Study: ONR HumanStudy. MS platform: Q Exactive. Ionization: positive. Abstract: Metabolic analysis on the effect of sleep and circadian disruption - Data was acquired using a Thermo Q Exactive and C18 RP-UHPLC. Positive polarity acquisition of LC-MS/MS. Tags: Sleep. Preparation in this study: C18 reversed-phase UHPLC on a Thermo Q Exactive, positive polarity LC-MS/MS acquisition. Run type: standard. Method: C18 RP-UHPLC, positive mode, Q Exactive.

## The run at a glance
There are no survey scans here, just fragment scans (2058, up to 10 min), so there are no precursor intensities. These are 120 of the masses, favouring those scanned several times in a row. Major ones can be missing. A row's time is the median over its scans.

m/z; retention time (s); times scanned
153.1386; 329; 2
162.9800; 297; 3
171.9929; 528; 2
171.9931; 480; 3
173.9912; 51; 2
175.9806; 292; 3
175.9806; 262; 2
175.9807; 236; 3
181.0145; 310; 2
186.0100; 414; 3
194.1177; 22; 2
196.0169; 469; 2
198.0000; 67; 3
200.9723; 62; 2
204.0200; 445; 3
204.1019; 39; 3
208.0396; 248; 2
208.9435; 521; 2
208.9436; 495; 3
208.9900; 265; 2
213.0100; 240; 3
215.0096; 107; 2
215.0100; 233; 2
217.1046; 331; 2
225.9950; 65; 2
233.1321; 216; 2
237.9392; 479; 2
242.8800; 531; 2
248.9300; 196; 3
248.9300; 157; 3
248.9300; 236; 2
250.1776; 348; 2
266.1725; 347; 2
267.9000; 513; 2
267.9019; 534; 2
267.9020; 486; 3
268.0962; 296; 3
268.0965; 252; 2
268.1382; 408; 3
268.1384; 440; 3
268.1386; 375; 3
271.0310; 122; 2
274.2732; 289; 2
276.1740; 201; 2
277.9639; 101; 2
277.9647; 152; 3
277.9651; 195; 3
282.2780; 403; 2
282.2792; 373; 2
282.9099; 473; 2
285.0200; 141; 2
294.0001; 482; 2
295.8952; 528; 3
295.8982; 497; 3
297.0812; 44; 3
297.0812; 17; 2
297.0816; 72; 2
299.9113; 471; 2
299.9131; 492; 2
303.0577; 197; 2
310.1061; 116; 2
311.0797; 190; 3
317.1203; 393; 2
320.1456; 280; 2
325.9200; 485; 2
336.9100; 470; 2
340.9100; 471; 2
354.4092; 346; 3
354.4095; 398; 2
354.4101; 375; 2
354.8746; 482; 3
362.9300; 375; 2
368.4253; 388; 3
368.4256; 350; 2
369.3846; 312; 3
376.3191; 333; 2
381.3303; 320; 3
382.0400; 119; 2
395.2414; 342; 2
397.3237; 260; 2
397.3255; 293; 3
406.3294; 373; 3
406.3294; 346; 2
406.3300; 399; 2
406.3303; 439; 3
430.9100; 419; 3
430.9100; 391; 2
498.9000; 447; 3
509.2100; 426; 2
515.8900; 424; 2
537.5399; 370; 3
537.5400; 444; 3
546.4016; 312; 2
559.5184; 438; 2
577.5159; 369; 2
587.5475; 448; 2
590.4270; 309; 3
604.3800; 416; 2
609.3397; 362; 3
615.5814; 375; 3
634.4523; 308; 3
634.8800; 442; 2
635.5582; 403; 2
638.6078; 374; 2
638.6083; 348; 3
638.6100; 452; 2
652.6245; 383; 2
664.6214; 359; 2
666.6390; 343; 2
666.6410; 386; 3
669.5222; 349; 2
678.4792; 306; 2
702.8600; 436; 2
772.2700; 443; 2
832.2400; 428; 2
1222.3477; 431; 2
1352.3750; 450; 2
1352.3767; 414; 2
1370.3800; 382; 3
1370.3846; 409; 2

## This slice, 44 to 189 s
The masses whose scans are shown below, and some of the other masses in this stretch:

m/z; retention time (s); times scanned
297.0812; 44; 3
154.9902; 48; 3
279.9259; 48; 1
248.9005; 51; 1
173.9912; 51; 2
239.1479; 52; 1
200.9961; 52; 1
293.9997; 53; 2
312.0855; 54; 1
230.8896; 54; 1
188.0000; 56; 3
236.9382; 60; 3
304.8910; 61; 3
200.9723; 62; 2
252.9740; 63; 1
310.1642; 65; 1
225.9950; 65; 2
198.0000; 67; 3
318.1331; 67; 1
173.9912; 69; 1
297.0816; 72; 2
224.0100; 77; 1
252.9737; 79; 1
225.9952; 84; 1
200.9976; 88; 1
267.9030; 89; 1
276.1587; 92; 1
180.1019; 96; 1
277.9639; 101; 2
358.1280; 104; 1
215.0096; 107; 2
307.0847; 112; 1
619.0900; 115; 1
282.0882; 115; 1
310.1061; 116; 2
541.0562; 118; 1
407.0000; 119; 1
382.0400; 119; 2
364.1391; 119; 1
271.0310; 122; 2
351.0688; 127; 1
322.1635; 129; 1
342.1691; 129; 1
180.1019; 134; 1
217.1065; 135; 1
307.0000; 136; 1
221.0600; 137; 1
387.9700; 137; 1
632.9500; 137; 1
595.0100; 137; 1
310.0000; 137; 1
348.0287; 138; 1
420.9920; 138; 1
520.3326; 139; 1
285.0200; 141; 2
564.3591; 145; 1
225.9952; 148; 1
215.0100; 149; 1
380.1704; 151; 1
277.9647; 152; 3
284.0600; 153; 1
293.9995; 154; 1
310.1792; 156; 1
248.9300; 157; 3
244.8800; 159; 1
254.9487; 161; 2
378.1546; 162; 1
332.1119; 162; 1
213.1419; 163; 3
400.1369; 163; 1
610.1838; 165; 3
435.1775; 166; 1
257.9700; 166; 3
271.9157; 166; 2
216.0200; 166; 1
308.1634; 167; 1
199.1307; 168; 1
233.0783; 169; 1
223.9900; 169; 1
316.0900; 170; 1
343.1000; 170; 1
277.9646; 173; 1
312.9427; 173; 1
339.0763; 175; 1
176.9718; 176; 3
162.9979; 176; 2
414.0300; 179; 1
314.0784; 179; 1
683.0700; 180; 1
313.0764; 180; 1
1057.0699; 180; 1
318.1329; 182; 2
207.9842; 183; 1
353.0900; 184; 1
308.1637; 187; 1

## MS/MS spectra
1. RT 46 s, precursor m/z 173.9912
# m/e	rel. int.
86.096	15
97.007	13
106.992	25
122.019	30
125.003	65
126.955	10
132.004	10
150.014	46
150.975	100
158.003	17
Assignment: Reads as inorganic or metal-containing ion.

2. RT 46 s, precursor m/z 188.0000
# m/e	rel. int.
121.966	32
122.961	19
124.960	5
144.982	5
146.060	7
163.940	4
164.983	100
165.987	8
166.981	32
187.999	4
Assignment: Reads as inorganic or metal-containing ion.

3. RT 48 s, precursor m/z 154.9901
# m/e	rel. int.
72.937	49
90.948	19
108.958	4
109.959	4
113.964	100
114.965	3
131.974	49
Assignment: Reads as inorganic or metal-containing ion.

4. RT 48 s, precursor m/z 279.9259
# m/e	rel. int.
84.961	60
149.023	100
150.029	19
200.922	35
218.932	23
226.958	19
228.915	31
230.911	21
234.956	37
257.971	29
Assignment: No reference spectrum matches. Formula: undetermined.

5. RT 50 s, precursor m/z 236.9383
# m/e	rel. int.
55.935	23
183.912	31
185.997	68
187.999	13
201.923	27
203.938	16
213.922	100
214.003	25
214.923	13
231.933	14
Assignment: Reads as inorganic or metal-containing ion. This scan alone may not settle the call.

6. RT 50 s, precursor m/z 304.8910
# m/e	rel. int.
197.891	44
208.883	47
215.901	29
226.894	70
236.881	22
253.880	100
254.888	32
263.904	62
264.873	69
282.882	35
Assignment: Reads as inorganic or metal-containing ion.

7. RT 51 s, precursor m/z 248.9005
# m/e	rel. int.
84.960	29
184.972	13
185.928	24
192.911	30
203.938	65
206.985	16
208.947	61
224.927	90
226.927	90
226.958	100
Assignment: Reads as inorganic or metal-containing ion.

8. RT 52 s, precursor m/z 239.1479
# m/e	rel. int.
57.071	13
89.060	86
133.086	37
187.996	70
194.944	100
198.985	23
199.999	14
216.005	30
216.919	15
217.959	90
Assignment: Ion formula C10H23O6+; adduct and structure open. This scan alone may not settle the call. Much of the strong signal is not assigned to this ion.

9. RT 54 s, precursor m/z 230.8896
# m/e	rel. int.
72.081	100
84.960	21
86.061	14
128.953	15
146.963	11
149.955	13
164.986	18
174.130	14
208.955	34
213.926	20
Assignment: Best ion formula, uncertain: C4HBrNaO5+. Much of the strong signal is not assigned to this ion.

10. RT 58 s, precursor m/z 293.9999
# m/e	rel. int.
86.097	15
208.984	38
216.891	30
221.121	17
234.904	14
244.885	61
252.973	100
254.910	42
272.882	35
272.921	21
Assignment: Reads as inorganic or metal-containing ion.

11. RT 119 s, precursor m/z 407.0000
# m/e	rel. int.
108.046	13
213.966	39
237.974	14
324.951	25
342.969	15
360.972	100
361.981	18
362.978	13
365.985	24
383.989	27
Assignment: Reads as inorganic or metal-containing ion.

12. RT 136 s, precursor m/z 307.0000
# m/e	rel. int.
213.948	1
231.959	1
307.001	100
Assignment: Likely Sulfachloropyridazine, Nc1ccc(S(=O)(=O)Nc2ccc(Cl)nn2)cc1 (C10H9ClN4O2S, [M+Na]+). Another ion of the same compound would help confirm this.

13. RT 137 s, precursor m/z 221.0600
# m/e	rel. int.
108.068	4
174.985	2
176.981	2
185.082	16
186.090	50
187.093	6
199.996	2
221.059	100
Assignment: C10H10ClN4+; most likely C10H9ClN4 as [M+H]+. No structure assigned.
Structure candidates for C10H9ClN4 [M+H]+, most likely first: 4-N-(5-chloropyrimidin-2-yl)benzene-1,4-diamine, Nc1ccc(Nc2ncc(Cl)cn2)cc1: 23%; Nc1ccc(Nc2nccc(Cl)n2)cc1 (in silico): 12%; 4-N-(6-chloropyridazin-3-yl)benzene-1,4-diamine, Nc1ccc(Nc2ccc(Cl)nn2)cc1: 3%; something else: 62%

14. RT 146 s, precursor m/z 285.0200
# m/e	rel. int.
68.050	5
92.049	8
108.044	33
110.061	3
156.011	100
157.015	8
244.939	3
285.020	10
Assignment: Comes out with scan 12, and together they fit one molecule, C10H9ClN4O2S, as [M+Na]+ there and [M+H]+ here. Peaks explained: 156.011 C6H6NO2S+, 108.044 C6H6NO+, 92.049 C6H6N+, 68.050 C4H6N+. C10H9ClN4O2S, seen as [M+H]+; assigned to Sulfachloropyridazine, Nc1ccc(S(=O)(=O)Nc2ccc(Cl)nn2)cc1. Likely class: Benzene and substituted derivatives.
Structure candidates for C10H9ClN4O2S [M+H]+, most likely first: Sulfachloropyridazine, Nc1ccc(S(=O)(=O)Nc2ccc(Cl)nn2)cc1: 91%; Sulfaclozine, Nc1ccc(S(=O)(=O)Nc2cncc(Cl)n2)cc1: 4%; something else: 5%

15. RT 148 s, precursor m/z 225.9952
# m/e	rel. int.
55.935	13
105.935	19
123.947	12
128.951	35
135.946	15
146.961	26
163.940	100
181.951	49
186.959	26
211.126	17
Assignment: Reads as inorganic or metal-containing ion.

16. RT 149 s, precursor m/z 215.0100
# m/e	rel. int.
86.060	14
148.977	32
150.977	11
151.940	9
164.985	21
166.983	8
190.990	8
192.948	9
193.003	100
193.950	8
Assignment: Reads as inorganic or metal-containing ion.

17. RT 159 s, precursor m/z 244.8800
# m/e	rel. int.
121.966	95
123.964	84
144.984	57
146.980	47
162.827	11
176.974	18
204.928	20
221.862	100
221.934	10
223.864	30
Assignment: Reads as inorganic or metal-containing ion.

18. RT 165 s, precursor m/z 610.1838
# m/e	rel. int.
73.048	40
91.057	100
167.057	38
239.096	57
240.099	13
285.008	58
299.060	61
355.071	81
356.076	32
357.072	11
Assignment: Reads as siloxane background ion.

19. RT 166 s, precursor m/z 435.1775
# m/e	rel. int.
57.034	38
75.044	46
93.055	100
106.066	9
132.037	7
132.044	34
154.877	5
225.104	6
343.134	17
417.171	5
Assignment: Assigned product ions: 93.055 C3H9O3+, 75.044 C3H7O2+. Best ion formula, uncertain: C21H27N2O8+.
Structure candidates for C21H26N2O8 [M+H]+, most likely first: O=C(Nc1ccc(Cc2ccc(NC(=O)OCC(O)CO)cc2)cc1)OCC(O)CO (in silico): 18%; something else: 82%

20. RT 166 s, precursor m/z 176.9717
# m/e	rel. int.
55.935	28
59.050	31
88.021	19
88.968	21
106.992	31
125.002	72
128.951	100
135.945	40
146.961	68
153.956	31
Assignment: Reads as inorganic or metal-containing ion.

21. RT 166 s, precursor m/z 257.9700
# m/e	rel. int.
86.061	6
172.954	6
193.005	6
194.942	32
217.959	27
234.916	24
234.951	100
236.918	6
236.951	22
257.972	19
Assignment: Reads as inorganic or metal-containing ion.

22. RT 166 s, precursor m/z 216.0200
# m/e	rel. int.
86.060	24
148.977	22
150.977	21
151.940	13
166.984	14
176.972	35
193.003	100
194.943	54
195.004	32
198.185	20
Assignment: Reads as inorganic or metal-containing ion.

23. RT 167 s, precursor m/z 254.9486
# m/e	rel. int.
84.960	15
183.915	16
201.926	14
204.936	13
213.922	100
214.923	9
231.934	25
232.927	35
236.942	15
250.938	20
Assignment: Reads as inorganic or metal-containing ion.

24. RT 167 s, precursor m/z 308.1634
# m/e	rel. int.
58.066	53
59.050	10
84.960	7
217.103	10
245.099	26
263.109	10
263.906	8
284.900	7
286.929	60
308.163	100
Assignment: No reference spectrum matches. Formula: undetermined.

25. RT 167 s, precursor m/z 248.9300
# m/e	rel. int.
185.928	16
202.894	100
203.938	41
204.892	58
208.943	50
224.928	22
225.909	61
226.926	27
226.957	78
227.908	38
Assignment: Reads as inorganic or metal-containing ion.

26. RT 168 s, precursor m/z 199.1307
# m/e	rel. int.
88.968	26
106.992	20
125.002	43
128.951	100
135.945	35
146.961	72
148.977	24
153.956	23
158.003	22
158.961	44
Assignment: Best ion formula, uncertain: C9H20NaO3+. Another ion of the same compound would help confirm this. Much of the strong signal is not assigned to this ion.

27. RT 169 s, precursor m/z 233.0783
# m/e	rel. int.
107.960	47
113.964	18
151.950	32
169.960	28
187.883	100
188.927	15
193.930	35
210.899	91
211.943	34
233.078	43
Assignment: Ion formula C11H14NaO4+; adduct and structure open. Another ion of the same compound would help confirm this. Much of the strong signal is not assigned to this ion.

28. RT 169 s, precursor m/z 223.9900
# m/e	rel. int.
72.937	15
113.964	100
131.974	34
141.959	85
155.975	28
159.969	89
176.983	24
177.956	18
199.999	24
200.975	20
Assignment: Reads as inorganic or metal-containing ion.

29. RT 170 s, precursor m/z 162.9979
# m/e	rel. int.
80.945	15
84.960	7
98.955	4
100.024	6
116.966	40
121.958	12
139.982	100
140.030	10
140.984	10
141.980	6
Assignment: Reads as inorganic or metal-containing ion.

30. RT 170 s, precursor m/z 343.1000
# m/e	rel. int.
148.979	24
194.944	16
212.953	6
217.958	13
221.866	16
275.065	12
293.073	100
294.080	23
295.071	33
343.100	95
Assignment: Best ion formula, uncertain: C15H19O9+. This scan alone may not settle the call. Much of the strong signal is not assigned to this ion.

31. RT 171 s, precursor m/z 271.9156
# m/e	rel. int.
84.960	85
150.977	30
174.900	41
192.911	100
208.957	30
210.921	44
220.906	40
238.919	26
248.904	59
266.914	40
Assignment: Reads as inorganic or metal-containing ion.

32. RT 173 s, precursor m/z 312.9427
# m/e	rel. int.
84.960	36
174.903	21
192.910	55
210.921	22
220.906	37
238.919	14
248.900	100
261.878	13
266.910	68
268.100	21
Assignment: Reads as inorganic or metal-containing ion.

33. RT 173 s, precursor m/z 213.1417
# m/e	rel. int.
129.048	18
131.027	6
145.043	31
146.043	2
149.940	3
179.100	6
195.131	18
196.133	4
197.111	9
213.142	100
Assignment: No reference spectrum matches. Formula: undetermined. Mass differences fit H2O to 195.131.

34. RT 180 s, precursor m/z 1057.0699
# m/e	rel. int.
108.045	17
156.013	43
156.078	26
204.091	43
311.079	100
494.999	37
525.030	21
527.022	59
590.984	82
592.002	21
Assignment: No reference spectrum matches. Formula: undetermined.

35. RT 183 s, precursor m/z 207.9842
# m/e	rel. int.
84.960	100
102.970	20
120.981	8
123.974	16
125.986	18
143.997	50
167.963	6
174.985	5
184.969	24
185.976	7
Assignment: Reads as inorganic or metal-containing ion.

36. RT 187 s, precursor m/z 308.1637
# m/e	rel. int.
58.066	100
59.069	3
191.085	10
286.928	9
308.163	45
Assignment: Fragment formulas: 191.085 C15H11+, 58.066 C3H8N+. Ion formula C20H22NO2+; adduct and structure open.

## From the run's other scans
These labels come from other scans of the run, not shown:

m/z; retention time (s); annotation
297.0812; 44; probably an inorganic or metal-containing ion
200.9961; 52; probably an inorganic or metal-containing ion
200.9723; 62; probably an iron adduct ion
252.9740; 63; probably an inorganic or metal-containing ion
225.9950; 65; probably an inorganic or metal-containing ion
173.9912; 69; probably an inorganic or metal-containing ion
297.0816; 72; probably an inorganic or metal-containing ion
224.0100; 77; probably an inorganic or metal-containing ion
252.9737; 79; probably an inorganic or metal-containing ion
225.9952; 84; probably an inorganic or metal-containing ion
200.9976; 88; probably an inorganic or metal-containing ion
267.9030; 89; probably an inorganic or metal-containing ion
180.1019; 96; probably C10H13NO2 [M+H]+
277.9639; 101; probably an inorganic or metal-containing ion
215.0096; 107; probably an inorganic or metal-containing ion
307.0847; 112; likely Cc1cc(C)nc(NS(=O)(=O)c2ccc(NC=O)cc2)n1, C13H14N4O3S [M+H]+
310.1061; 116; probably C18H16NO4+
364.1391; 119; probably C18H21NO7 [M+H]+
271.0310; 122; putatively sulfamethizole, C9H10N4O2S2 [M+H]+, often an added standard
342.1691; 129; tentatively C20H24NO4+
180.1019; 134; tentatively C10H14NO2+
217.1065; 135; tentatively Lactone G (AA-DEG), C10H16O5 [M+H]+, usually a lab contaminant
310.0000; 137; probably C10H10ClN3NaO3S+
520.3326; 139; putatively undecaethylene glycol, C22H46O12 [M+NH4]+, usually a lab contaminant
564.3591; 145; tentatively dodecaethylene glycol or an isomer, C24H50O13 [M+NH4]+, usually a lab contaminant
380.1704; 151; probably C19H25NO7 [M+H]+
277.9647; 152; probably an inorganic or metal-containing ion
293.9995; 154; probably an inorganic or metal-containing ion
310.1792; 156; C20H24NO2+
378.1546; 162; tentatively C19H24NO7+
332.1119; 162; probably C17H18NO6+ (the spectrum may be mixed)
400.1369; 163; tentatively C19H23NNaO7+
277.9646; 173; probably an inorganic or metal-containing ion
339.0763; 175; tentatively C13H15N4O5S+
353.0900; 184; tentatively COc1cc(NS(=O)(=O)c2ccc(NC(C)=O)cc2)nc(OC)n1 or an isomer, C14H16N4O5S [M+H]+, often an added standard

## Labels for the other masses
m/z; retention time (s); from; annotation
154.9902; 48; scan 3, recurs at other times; probably an inorganic or metal-containing ion (perhaps background, or a peak's tail)
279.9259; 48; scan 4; unlabelled
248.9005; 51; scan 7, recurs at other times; probably an inorganic or metal-containing ion (perhaps background, or a peak's tail)
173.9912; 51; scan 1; probably an inorganic or metal-containing ion
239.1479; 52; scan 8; probably C10H23O6+ (the spectrum may be mixed)
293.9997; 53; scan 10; probably an inorganic or metal-containing ion
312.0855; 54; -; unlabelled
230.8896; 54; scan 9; tentatively C4HBrNaO5+ (the spectrum may be mixed)
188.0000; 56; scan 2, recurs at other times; probably an inorganic or metal-containing ion (perhaps background, or a peak's tail)
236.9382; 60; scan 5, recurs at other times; probably an inorganic or metal-containing ion (perhaps background, or a peak's tail)
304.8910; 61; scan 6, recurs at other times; probably an inorganic or metal-containing ion (perhaps background, or a peak's tail)
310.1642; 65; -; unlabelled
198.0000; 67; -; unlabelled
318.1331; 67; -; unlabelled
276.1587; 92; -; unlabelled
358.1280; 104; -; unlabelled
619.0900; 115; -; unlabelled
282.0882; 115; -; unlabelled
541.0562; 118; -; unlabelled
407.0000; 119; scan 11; probably an inorganic or metal-containing ion
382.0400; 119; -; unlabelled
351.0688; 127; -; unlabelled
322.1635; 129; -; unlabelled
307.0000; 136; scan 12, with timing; probably [M+Na]+ of the molecule that gives 285.0200 (Sulfachloropyridazine), often an added standard
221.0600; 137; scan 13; probably C10H9ClN4 [M+H]+
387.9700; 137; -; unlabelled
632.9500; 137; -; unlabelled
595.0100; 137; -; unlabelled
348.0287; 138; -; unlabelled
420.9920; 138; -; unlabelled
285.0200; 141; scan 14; Sulfachloropyridazine, C10H9ClN4O2S [M+H]+, often an added standard
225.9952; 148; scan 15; probably an inorganic or metal-containing ion
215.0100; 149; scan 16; probably an inorganic or metal-containing ion
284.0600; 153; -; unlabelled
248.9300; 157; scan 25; probably an inorganic or metal-containing ion
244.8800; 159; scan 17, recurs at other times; probably an inorganic or metal-containing ion (perhaps background, or a peak's tail)
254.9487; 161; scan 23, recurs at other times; probably an inorganic or metal-containing ion (perhaps background, or a peak's tail)
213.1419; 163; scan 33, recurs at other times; unlabelled (perhaps background, or a peak's tail)
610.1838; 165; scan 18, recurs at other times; probably a siloxane background ion (perhaps background, or a peak's tail)
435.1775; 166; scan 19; tentatively C21H27N2O8+
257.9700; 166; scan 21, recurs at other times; probably an inorganic or metal-containing ion (perhaps background, or a peak's tail)
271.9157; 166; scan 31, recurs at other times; probably an inorganic or metal-containing ion (perhaps background, or a peak's tail)
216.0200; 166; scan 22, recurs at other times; probably an inorganic or metal-containing ion (perhaps background, or a peak's tail)
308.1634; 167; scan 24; unlabelled
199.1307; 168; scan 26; tentatively C9H20NaO3+ (the spectrum may be mixed)
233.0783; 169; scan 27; probably C11H14NaO4+ (the spectrum may be mixed)
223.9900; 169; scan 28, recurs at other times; probably an inorganic or metal-containing ion (perhaps background, or a peak's tail)
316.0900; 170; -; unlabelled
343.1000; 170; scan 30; tentatively C15H19O9+ (the spectrum may be mixed)
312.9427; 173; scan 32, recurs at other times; probably an inorganic or metal-containing ion (perhaps background, or a peak's tail)
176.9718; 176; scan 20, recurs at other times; probably an inorganic or metal-containing ion (perhaps background, or a peak's tail)
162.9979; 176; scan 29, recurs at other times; probably an inorganic or metal-containing ion (perhaps background, or a peak's tail)
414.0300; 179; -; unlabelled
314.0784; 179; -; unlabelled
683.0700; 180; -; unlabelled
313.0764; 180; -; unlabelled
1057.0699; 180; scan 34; unlabelled
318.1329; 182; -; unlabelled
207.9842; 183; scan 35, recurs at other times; probably an inorganic or metal-containing ion (perhaps background, or a peak's tail)
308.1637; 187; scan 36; C20H22NO2+

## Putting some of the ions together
- At 141 s, 2 masses probably come from one molecule, Sulfachloropyridazine (C10H9ClN4O2S), often an added standard: 285.0200 [M+H]+ and 307.0000 [M+Na]+.